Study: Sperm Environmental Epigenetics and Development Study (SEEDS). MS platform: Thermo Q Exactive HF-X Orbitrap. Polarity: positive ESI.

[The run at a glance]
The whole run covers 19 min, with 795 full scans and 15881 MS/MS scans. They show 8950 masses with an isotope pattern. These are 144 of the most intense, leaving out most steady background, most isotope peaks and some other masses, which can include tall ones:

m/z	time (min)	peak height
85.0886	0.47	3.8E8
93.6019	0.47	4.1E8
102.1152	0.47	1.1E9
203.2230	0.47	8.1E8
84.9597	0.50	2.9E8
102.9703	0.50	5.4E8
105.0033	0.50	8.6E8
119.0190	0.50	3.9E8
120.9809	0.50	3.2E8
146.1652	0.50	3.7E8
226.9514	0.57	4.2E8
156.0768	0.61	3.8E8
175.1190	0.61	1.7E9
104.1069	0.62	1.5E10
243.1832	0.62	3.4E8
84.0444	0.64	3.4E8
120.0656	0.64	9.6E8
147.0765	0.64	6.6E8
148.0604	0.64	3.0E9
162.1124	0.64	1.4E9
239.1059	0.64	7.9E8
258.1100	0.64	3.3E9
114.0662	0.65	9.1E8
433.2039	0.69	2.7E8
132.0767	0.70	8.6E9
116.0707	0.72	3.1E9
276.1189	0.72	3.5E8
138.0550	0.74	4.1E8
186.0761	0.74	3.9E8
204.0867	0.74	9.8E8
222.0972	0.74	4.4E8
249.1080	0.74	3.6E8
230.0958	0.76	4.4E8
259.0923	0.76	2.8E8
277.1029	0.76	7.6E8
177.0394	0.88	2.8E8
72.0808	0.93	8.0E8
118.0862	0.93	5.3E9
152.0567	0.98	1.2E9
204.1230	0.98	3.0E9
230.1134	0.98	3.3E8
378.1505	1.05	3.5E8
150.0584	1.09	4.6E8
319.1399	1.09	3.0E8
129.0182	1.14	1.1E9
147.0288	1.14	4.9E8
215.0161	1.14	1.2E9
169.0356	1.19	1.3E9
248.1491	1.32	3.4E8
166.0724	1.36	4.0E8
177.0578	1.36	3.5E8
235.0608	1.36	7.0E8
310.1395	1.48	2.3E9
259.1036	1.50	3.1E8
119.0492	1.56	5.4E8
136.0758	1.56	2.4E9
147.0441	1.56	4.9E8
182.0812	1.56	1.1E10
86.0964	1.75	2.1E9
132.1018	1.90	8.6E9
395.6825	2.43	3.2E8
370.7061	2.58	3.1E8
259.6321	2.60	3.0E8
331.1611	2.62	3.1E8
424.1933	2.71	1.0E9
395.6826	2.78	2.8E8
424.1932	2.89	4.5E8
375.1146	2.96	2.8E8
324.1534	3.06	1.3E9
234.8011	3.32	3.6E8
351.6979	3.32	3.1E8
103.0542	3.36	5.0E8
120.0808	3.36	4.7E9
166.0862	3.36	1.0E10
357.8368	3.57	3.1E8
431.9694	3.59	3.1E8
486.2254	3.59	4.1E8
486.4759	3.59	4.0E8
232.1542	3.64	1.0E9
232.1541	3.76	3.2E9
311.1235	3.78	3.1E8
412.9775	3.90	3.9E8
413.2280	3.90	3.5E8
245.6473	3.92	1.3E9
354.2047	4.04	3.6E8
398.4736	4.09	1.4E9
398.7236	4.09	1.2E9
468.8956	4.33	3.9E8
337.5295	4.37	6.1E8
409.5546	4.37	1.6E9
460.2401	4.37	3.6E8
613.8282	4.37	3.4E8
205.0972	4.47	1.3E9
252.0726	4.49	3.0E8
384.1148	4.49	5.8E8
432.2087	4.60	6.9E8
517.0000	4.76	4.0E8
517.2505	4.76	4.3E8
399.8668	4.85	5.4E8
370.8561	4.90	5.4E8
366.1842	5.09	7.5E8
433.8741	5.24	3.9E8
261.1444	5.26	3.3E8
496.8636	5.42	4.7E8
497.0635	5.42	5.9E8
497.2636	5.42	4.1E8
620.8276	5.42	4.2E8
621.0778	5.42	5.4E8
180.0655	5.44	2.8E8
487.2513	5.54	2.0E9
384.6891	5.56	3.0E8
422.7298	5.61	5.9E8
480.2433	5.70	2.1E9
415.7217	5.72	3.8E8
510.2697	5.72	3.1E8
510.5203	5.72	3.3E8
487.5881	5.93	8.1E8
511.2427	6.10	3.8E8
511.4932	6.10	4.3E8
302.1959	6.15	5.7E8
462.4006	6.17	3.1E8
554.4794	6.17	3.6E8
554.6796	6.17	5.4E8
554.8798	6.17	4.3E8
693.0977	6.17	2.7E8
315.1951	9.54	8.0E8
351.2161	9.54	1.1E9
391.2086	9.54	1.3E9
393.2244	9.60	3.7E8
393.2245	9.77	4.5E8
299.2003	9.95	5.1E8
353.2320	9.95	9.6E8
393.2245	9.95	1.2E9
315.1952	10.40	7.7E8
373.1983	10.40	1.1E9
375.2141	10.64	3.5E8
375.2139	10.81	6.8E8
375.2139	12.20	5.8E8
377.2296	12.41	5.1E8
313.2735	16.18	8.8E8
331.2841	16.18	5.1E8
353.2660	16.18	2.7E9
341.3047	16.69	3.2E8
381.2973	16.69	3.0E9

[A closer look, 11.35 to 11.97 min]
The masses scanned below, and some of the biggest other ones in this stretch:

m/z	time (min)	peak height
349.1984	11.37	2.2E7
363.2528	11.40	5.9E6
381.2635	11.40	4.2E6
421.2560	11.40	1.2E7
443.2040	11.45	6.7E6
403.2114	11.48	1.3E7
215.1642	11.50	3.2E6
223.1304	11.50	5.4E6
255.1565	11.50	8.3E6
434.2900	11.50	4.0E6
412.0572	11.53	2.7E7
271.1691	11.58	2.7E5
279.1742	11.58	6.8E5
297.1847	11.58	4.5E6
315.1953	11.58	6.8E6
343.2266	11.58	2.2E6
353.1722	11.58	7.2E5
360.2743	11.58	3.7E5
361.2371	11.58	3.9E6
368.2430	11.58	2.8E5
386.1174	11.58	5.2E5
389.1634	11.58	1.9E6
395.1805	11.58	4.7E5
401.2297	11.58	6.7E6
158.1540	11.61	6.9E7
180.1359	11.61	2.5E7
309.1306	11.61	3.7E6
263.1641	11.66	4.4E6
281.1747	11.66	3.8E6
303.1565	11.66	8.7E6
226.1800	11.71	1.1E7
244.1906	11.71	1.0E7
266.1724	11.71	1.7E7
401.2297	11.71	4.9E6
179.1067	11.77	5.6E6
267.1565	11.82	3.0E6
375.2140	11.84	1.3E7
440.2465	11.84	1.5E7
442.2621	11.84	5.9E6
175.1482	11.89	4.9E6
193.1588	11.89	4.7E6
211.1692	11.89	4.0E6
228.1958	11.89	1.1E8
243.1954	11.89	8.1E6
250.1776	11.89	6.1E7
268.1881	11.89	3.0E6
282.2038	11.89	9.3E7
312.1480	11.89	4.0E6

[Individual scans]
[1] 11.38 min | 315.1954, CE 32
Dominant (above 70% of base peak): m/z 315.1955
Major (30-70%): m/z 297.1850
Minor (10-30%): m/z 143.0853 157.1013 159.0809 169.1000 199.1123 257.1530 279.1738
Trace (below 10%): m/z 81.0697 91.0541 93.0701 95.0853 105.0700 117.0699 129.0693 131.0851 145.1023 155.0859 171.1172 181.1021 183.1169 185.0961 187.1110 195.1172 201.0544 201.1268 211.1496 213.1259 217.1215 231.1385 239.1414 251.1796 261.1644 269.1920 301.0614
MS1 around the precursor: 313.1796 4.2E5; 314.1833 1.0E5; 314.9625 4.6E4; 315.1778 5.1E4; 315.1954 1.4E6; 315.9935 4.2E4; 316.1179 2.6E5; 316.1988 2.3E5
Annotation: The ion is C20H27O3+.
Fragment ions:
315.1955 C20H27O3+ (precursor)
297.1850 C20H25O2+ loss of H2O
279.1738 C20H23O+ loss of 2 H2O
261.1644 C20H21+ loss of 3 H2O
257.1530 C17H21O2+ loss of C3H6O
251.1796 C19H23+ loss of CH2O2 + H2O
231.1385 C15H19O2+ loss of C5H8O
217.1215 C14H17O2+ loss of C6H10O
201.1268 C14H17O+ loss of C6H10O2
201.0544 C12H9O3+ loss of C8H18
199.1123 C14H15O+ loss of C6H12O2
195.1172 C15H15+ loss of C5H12O3
187.1110 C13H15O+ loss of C7H12O2
185.0961 C13H13O+ loss of C7H14O2
183.1169 C14H15+ loss of C6H12O3
181.1021 C14H13+ loss of C6H14O3
171.1172 C13H15+ loss of C7H12O3
159.0809 C11H11O+ loss of C9H16O2
157.1013 C12H13+ loss of C8H14O3
155.0859 C12H11+ loss of C8H16O3
143.0853 C11H11+ loss of C9H16O3
131.0851 C10H11+ loss of C10H16O3
129.0693 C10H9+ loss of C10H18O3
117.0699 C9H9+ loss of C11H18O3
105.0700 C8H9+
95.0853 C7H11+
93.0701 C7H9+
91.0541 C7H7+
81.0697 C6H9+

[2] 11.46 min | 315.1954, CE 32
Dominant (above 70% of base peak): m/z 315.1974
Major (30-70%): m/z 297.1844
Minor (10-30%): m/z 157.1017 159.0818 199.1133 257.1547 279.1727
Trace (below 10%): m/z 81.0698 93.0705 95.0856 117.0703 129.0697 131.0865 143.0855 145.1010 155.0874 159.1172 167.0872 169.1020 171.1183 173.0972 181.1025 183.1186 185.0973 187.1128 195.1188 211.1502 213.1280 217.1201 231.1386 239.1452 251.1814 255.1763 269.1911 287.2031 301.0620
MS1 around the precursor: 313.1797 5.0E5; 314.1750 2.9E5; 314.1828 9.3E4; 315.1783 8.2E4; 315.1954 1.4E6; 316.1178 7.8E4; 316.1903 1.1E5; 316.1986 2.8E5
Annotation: The ion is C20H27O3+.
Structure candidates for C20H28O4 [M+H-H2O]+, most likely first:
PGB3 (LMFA03010141), CCC=CCC(O)C=CC1=C(CC=CCCCC(=O)O)C(=O)CC1: 0.15
not listed: 0.85
Fragment ions:
315.1974 C20H27O3+ (precursor)
297.1844 C20H25O2+ loss of H2O
269.1911 C19H25O+ loss of CH2O2
257.1547 C17H21O2+ loss of C3H6O
231.1386 C15H19O2+ loss of C5H8O
213.1280 C15H17O+ loss of C5H10O2
187.1128 C13H15O+ loss of C7H12O2
169.1020 C13H13+ loss of C7H14O3
159.1172 C12H15+ loss of C8H12O3
157.1017 C12H13+ loss of C8H14O3
145.1010 C11H13+ loss of C9H14O3
143.0855 C11H11+ loss of C9H16O3
131.0865 C10H11+ loss of C10H16O3
129.0697 C10H9+ loss of C10H18O3
117.0703 C9H9+ loss of C11H18O3
95.0856 C7H11+
93.0705 C7H9+
81.0698 C6H9+

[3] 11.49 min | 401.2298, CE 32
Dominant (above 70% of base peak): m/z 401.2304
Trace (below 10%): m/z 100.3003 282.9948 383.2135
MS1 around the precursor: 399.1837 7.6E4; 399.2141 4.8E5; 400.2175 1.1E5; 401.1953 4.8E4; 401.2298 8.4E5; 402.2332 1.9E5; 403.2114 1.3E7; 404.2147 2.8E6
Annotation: Ion formula probably C22H34NaO5+. A better scan would help confirm this.

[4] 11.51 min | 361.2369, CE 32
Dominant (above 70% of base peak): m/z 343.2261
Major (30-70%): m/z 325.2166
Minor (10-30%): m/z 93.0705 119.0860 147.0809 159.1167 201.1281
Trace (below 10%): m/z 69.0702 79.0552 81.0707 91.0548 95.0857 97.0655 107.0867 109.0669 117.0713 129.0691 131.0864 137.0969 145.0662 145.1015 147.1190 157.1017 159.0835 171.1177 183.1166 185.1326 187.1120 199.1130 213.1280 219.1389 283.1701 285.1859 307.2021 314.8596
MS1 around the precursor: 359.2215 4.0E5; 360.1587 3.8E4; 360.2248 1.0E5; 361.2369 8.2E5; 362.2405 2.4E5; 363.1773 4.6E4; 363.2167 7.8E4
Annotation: The ion is C22H33O4+.
Fragment ions:
343.2261 C22H31O3+ loss of H2O
325.2166 C22H29O2+ loss of 2 H2O
285.1859 C19H25O2+ loss of C3H8O2
283.1701 C19H23O2+
219.1389 C14H19O2+ loss of C8H14O2
213.1280 C15H17O+ loss of C7H16O3
201.1281 C14H17O+ loss of C8H16O3
187.1120 C13H15O+ loss of C9H18O3
185.1326 C14H17+ loss of C8H16O4
183.1166 C14H15+ loss of C8H18O4
171.1177 C13H15+ loss of C9H18O4
159.1167 C12H15+
157.1017 C12H13+
147.0809 C10H11O+
145.1015 C11H13+
137.0969 C9H13O+
131.0864 C10H11+
129.0691 C10H9+
119.0860 C9H11+
97.0655 C6H9O+
95.0857 C7H11+
93.0705 C7H9+
91.0548 C7H7+
81.0707 C6H9+
79.0552 C6H7+
69.0702 C5H9+

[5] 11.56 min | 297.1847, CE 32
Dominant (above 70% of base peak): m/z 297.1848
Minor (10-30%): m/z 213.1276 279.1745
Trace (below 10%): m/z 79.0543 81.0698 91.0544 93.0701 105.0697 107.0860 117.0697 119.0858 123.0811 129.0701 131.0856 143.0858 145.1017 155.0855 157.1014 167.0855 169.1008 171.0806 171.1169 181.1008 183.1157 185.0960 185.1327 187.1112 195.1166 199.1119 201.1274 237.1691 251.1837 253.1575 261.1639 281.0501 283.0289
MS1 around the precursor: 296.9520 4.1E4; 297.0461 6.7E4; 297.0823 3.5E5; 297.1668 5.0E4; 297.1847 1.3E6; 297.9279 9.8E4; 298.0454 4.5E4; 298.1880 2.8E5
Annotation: The ion is C20H25O2+.
Fragment ions:
297.1848 C20H25O2+ (precursor)
279.1745 C20H23O+ loss of H2O
261.1639 C20H21+ loss of 2 H2O
213.1276 C15H17O+ loss of C5H8O
201.1274 C14H17O+ loss of C6H8O
199.1119 C14H15O+ loss of C6H10O
195.1166 C15H15+ loss of C5H10O2
187.1112 C13H15O+ loss of C7H10O
185.1327 C14H17+ loss of C6H8O2
185.0960 C13H13O+ loss of C7H12O
181.1008 C14H13+ loss of C6H12O2
171.1169 C13H15+ loss of C7H10O2
171.0806 C12H11O+ loss of C8H14O
169.1008 C13H13+ loss of C7H12O2
167.0855 C13H11+ loss of C7H14O2
157.1014 C12H13+ loss of C8H12O2
155.0855 C12H11+ loss of C8H14O2
145.1017 C11H13+ loss of C9H12O2
143.0858 C11H11+ loss of C9H14O2
131.0856 C10H11+ loss of C10H14O2
129.0701 C10H9+ loss of C10H16O2
123.0811 C8H11O+ loss of C12H14O
119.0858 C9H11+ loss of C11H14O2
117.0697 C9H9+ loss of C11H16O2
107.0860 C8H11+ loss of C12H14O2
105.0697 C8H9+ loss of C12H16O2
93.0701 C7H9+
91.0544 C7H7+
81.0698 C6H9+
79.0543 C6H7+

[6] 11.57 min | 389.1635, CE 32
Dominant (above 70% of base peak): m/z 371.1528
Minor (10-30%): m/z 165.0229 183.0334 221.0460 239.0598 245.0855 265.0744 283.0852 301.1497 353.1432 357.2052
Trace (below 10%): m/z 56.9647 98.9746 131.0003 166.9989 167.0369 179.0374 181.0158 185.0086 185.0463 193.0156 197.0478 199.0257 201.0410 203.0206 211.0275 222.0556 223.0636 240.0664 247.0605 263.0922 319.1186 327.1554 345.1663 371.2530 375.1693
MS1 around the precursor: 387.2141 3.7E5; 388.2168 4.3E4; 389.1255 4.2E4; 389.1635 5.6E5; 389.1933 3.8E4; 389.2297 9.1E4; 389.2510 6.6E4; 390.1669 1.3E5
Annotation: Likely metal adduct ion.

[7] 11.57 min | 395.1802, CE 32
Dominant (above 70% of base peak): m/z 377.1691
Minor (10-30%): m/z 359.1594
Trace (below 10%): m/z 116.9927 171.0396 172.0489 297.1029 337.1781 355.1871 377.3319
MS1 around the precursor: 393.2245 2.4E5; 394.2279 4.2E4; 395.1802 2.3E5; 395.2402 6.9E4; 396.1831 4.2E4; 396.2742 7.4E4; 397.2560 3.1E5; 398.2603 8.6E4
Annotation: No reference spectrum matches. Ranked ion formulas (unconfirmed): C15H33NaO8P+ 0.41. Losses from the precursor: H2O to 377.1691, 2 H2O to 359.1594.

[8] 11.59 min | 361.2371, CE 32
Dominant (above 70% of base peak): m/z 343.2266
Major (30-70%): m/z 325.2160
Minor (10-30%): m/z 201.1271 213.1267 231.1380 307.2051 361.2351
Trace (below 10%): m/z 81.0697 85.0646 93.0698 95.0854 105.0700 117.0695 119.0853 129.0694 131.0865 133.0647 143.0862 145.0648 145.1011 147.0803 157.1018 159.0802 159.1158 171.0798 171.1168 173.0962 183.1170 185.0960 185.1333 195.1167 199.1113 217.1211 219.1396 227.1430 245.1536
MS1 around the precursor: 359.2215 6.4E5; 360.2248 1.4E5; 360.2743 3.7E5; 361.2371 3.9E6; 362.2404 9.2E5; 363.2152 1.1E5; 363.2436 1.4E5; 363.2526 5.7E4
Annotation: The ion is C22H33O4+.
Fragment ions:
361.2351 C22H33O4+ (precursor)
343.2266 C22H31O3+ loss of H2O
325.2160 C22H29O2+ loss of 2 H2O
307.2051 C22H27O+ loss of 3 H2O
245.1536 C16H21O2+ loss of C6H12O2
231.1380 C15H19O2+ loss of C7H14O2
227.1430 C16H19O+ loss of C6H14O3
213.1267 C15H17O+ loss of C7H16O3
201.1271 C14H17O+ loss of C8H16O3
199.1113 C14H15O+ loss of C8H18O3
195.1167 C15H15+
185.1333 C14H17+ loss of C8H16O4
185.0960 C13H13O+ loss of C9H20O3
183.1170 C14H15+ loss of C8H18O4
173.0962 C12H13O+ loss of C10H20O3
171.1168 C13H15+ loss of C9H18O4
171.0798 C12H11O+ loss of C10H22O3
159.0802 C11H11O+
157.1018 C12H13+
147.0803 C10H11O+
145.1011 C11H13+
145.0648 C10H9O+
143.0862 C11H11+
133.0647 C9H9O+
131.0865 C10H11+
129.0694 C10H9+
119.0853 C9H11+
117.0695 C9H9+
105.0700 C8H9+
95.0854 C7H11+
93.0698 C7H9+
85.0646 C5H9O+
81.0697 C6H9+

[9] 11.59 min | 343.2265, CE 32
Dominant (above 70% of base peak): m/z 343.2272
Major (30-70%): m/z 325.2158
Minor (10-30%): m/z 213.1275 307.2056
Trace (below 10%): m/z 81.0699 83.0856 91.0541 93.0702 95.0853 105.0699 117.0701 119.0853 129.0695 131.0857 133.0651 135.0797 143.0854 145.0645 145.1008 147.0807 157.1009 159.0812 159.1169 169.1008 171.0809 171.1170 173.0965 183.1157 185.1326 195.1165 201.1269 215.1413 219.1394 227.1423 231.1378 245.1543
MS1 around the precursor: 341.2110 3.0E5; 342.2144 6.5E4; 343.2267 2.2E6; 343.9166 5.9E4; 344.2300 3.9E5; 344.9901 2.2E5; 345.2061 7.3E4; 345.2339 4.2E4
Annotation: The ion is C22H31O3+.
Fragment ions:
343.2272 C22H31O3+ (precursor)
325.2158 C22H29O2+ loss of H2O
307.2056 C22H27O+ loss of 2 H2O
245.1543 C16H21O2+ loss of C6H10O
231.1378 C15H19O2+ loss of C7H12O
227.1423 C16H19O+ loss of C6H12O2
213.1275 C15H17O+ loss of C7H14O2
201.1269 C14H17O+ loss of C8H14O2
195.1165 C15H15+ loss of C7H16O3
185.1326 C14H17+ loss of C8H14O3
173.0965 C12H13O+ loss of C10H18O2
171.1170 C13H15+ loss of C9H16O3
171.0809 C12H11O+ loss of C10H20O2
169.1008 C13H13+ loss of C9H18O3
159.1169 C12H15+ loss of C10H16O3
159.0812 C11H11O+ loss of C11H20O2
157.1009 C12H13+ loss of C10H18O3
147.0807 C10H11O+ loss of C12H20O2
145.1008 C11H13+ loss of C11H18O3
145.0645 C10H9O+ loss of C12H22O2
143.0854 C11H11+
135.0797 C9H11O+
133.0651 C9H9O+
131.0857 C10H11+
129.0695 C10H9+
119.0853 C9H11+
117.0701 C9H9+
105.0699 C8H9+
95.0853 C7H11+
93.0702 C7H9+
91.0541 C7H7+
83.0856 C6H11+
81.0699 C6H9+

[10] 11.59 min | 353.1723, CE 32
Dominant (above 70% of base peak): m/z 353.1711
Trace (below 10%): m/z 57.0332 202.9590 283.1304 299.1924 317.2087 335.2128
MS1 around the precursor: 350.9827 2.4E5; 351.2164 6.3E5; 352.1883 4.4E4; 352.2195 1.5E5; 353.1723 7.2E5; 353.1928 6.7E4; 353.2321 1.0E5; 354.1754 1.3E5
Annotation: Ion formula probably C20H26NaO4+. This ion alone may not settle the call.

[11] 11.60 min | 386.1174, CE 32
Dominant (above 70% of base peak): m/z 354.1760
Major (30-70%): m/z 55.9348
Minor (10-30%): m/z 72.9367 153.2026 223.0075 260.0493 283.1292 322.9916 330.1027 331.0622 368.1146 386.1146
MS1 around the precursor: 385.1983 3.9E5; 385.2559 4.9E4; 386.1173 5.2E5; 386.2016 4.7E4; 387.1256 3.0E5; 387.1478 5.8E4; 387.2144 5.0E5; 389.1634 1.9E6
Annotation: Probably not a sample metabolite as such: iron adduct ion, FeC17H29NO3Cl+. A better scan would help confirm this.

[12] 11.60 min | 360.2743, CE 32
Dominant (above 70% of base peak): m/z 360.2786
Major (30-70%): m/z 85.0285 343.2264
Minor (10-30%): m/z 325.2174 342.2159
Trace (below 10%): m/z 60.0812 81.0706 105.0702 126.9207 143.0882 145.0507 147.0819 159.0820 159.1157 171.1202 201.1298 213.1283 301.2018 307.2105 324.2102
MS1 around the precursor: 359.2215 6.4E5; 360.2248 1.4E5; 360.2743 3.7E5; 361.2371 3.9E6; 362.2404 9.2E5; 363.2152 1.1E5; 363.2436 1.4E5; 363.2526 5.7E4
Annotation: Level 3: CAR 12:0;O | C19H37NO5 | [M+H]+. Only the carbons, unsaturation and extra oxygens of the chain are known.
Fragment ions:
360.2786 C19H38NO5+ (precursor)
301.2018 C16H29O5+ loss of C3H9N
105.0702 C8H9+
85.0285 C4H5O2+
81.0706 C6H9+
60.0812 C3H10N+

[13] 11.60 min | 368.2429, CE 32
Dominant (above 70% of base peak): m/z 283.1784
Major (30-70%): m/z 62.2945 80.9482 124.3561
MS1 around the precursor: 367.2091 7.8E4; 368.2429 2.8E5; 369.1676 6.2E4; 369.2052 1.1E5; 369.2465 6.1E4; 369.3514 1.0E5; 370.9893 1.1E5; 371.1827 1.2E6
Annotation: The ion is C20H34NO5+. A better scan would help confirm this.

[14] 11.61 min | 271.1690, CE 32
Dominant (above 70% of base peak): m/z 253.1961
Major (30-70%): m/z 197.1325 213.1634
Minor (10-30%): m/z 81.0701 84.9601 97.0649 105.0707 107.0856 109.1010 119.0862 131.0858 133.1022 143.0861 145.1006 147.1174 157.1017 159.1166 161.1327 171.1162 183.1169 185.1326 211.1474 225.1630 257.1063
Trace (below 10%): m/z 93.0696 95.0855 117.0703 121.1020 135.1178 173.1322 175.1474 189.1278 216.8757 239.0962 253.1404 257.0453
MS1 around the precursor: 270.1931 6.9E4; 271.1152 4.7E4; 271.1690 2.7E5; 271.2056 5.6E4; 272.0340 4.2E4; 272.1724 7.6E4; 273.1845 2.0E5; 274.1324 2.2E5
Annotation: The ion is C18H23O2+. A better scan would help confirm this.
Fragment ions:
225.1630 C17H21+ loss of CH2O2
213.1634 C16H21+ loss of C2H2O2
211.1474 C16H19+ loss of C2H4O2
197.1325 C15H17+ loss of C3H6O2
189.1278 C13H17O+ loss of C5H6O
185.1326 C14H17+ loss of C4H6O2
183.1169 C14H15+ loss of C4H8O2
175.1474 C13H19+ loss of C5H4O2
173.1322 C13H17+ loss of C5H6O2
171.1162 C13H15+ loss of C5H8O2
161.1327 C12H17+ loss of C6H6O2
159.1166 C12H15+ loss of C6H8O2
157.1017 C12H13+ loss of C6H10O2
147.1174 C11H15+ loss of C7H8O2
145.1006 C11H13+ loss of C7H10O2
143.0861 C11H11+ loss of C7H12O2
135.1178 C10H15+ loss of C8H8O2
133.1022 C10H13+ loss of C8H10O2
131.0858 C10H11+ loss of C8H12O2
121.1020 C9H13+ loss of C9H10O2
119.0862 C9H11+ loss of C9H12O2
117.0703 C9H9+ loss of C9H14O2
109.1010 C8H13+ loss of C10H10O2
107.0856 C8H11+ loss of C10H12O2
105.0707 C8H9+ loss of C10H14O2
97.0649 C6H9O+ loss of C12H14O
95.0855 C7H11+ loss of C11H12O2
93.0696 C7H9+ loss of C11H14O2
81.0701 C6H9+ loss of C12H14O2

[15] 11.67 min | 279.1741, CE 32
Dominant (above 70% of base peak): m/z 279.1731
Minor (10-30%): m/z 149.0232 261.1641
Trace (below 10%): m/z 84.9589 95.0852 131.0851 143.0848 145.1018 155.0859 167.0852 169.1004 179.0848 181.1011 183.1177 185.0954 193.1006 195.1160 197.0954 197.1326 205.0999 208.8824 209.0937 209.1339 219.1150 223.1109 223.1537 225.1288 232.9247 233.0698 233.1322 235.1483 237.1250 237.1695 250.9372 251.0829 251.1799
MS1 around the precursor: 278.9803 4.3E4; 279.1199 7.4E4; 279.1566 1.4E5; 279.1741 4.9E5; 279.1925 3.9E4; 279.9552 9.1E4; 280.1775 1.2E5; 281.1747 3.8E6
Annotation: The ion is C20H23O+. A better scan would help confirm this.
Fragment ions:
279.1731 C20H23O+ (precursor)
261.1641 C20H21+ loss of H2O
251.1799 C19H23+ loss of CO
235.1483 C18H19+ loss of C2H4O
233.1322 C18H17+ loss of C2H6O
223.1109 C16H15O+ loss of C4H8
197.1326 C15H17+ loss of C5H6O
197.0954 C14H13O+ loss of C6H10
195.1160 C15H15+ loss of C5H8O
193.1006 C15H13+ loss of C5H10O
185.0954 C13H13O+ loss of C7H10
183.1177 C14H15+ loss of C6H8O
181.1011 C14H13+ loss of C6H10O
179.0848 C14H11+ loss of C6H12O
169.1004 C13H13+ loss of C7H10O
167.0852 C13H11+ loss of C7H12O
155.0859 C12H11+ loss of C8H12O
145.1018 C11H13+ loss of C9H10O
143.0848 C11H11+ loss of C9H12O
131.0851 C10H11+ loss of C10H12O
95.0852 C7H11+ loss of C13H12O

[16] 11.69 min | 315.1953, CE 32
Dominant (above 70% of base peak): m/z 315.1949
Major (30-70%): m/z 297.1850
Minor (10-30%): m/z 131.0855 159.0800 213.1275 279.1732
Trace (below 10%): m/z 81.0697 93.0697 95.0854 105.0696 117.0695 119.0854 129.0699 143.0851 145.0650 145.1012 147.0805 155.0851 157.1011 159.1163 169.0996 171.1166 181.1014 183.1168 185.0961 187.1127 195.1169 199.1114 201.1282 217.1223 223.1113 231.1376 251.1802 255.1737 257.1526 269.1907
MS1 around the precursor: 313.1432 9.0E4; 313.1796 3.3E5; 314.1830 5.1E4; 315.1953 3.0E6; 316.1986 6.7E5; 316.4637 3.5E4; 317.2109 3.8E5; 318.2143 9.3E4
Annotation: The ion is C20H27O3+.
Fragment ions:
315.1949 C20H27O3+ (precursor)
297.1850 C20H25O2+ loss of H2O
269.1907 C19H25O+ loss of CH2O2
255.1737 C18H23O+ loss of C2H4O2
251.1802 C19H23+ loss of CH2O2 + H2O
231.1376 C15H19O2+ loss of C5H8O
217.1223 C14H17O2+ loss of C6H10O
213.1275 C15H17O+ loss of C5H10O2
201.1282 C14H17O+ loss of C6H10O2
199.1114 C14H15O+ loss of C6H12O2
195.1169 C15H15+ loss of C5H12O3
187.1127 C13H15O+ loss of C7H12O2
185.0961 C13H13O+ loss of C7H14O2
183.1168 C14H15+ loss of C6H12O3
181.1014 C14H13+ loss of C6H14O3
171.1166 C13H15+ loss of C7H12O3
159.1163 C12H15+ loss of C8H12O3
159.0800 C11H11O+ loss of C9H16O2
157.1011 C12H13+ loss of C8H14O3
155.0851 C12H11+ loss of C8H16O3
147.0805 C10H11O+ loss of C10H16O2
145.1012 C11H13+ loss of C9H14O3
145.0650 C10H9O+ loss of C10H18O2
143.0851 C11H11+ loss of C9H16O3
131.0855 C10H11+ loss of C10H16O3
129.0699 C10H9+ loss of C10H18O3
119.0854 C9H11+ loss of C11H16O3
117.0695 C9H9+ loss of C11H18O3
105.0696 C8H9+
95.0854 C7H11+
93.0697 C7H9+
81.0697 C6H9+

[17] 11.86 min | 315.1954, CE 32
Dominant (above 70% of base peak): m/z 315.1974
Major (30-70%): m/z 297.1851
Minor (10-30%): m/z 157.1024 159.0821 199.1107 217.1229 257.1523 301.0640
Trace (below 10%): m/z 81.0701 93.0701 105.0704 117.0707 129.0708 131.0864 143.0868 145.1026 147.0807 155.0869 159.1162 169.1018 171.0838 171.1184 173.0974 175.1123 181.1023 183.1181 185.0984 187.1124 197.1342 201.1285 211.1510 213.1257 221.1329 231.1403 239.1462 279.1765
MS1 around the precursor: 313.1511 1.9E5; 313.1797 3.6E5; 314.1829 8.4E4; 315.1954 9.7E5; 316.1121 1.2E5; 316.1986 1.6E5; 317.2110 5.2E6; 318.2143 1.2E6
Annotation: The ion is C20H27O3+. A better scan would help confirm this.

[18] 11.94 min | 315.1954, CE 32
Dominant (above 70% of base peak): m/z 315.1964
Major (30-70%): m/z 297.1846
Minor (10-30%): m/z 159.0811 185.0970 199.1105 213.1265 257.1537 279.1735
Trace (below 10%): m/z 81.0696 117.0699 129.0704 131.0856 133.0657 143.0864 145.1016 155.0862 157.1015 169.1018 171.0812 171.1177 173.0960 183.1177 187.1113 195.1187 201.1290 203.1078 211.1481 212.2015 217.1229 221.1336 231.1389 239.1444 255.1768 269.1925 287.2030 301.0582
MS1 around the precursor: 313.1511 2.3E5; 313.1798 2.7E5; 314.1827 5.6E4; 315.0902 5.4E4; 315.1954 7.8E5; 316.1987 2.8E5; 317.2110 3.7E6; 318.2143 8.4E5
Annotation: The ion is C20H27O3+.
Structure candidates for C20H28O4 [M+H-H2O]+, most likely first:
PGB3 (LMFA03010141), CCC=CCC(O)C=CC1=C(CC=CCCCC(=O)O)C(=O)CC1: 0.15
not listed: 0.85
Fragment ions:
315.1964 C20H27O3+ (precursor)
297.1846 C20H25O2+ loss of H2O
279.1735 C20H23O+ loss of 2 H2O
257.1537 C17H21O2+ loss of C3H6O
231.1389 C15H19O2+ loss of C5H8O
221.1336 C17H17+
217.1229 C14H17O2+ loss of C6H10O
211.1481 C16H19+ loss of C4H8O3
187.1113 C13H15O+ loss of C7H12O2
185.0970 C13H13O+ loss of C7H14O2
183.1177 C14H15+ loss of C6H12O3
173.0960 C12H13O+ loss of C8H14O2
171.1177 C13H15+ loss of C7H12O3
171.0812 C12H11O+ loss of C8H16O2
169.1018 C13H13+ loss of C7H14O3
159.0811 C11H11O+ loss of C9H16O2
157.1015 C12H13+ loss of C8H14O3
155.0862 C12H11+ loss of C8H16O3
145.1016 C11H13+ loss of C9H14O3
143.0864 C11H11+ loss of C9H16O3
133.0657 C9H9O+ loss of C11H18O2
131.0856 C10H11+ loss of C10H16O3
129.0704 C10H9+ loss of C10H18O3
117.0699 C9H9+ loss of C11H18O3
81.0696 C6H9+

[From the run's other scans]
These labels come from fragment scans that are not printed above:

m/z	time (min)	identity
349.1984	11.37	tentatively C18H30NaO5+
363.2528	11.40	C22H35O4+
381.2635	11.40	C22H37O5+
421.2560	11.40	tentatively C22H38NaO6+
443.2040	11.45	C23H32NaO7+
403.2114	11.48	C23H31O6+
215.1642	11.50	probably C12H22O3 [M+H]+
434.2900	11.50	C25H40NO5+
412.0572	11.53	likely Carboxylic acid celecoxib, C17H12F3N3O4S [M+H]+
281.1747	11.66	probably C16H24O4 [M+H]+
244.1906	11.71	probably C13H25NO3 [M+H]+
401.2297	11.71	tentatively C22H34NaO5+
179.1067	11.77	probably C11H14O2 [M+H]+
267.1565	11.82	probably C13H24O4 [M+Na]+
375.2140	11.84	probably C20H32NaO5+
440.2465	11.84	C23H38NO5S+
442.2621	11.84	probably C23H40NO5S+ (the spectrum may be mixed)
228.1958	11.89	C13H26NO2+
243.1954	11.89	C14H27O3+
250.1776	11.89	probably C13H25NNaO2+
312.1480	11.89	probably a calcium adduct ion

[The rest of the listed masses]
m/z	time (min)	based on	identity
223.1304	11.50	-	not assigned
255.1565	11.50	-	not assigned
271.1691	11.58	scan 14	probably C18H23O2+
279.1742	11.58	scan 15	probably C20H23O+
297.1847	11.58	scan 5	C20H25O2+
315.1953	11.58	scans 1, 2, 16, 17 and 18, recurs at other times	C20H27O3+ (perhaps background, or a peak's tail)
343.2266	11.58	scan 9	C22H31O3+
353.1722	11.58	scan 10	tentatively C20H26NaO4+
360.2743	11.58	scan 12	CAR 12:0;O, C19H37NO5 [M+H]+
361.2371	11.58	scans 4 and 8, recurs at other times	C22H33O4+ (perhaps background, or a peak's tail)
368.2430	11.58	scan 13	probably C20H34NO5+
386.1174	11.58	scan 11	probably an iron adduct ion
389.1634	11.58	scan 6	probably a metal adduct ion
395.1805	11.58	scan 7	not assigned
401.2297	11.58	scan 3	tentatively C22H34NaO5+
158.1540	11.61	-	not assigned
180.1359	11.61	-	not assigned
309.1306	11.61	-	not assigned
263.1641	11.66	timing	probably [M+H-H2O]+ of the molecule that gives 281.1747 (C16H24O4)
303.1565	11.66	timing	probably [M+Na]+ of the molecule that gives 281.1747 (C16H24O4)
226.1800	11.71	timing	probably [M+H-H2O]+ of the molecule that gives 244.1906 (C13H25NO3)
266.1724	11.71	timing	probably [M+Na]+ of the molecule that gives 244.1906 (C13H25NO3)
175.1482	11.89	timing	probably [M+H-2H2O]+ of the molecule that gives 228.1958 (C13H22O2)
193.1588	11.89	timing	probably [M+H-H2O]+ of the molecule that gives 228.1958 (C13H22O2)
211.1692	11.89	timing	probably [M+H]+ of the molecule that gives 228.1958 (C13H22O2)
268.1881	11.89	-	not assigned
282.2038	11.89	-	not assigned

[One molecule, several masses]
- At 11.66 min, 3 masses probably come from one molecule, C16H24O4: 281.1747 [M+H]+, 303.1565 [M+Na]+ and 263.1641 [M+H-H2O]+.
- At 11.71 min, 3 masses probably come from one molecule, C13H25NO3: 244.1906 [M+H]+, 266.1724 [M+Na]+ and 226.1800 [M+H-H2O]+.
- At 11.89 min, 4 masses probably come from one molecule, C13H22O2: 228.1958 [M+NH4]+, 211.1692 [M+H]+, 193.1588 [M+H-H2O]+ and 175.1482 [M+H-2H2O]+.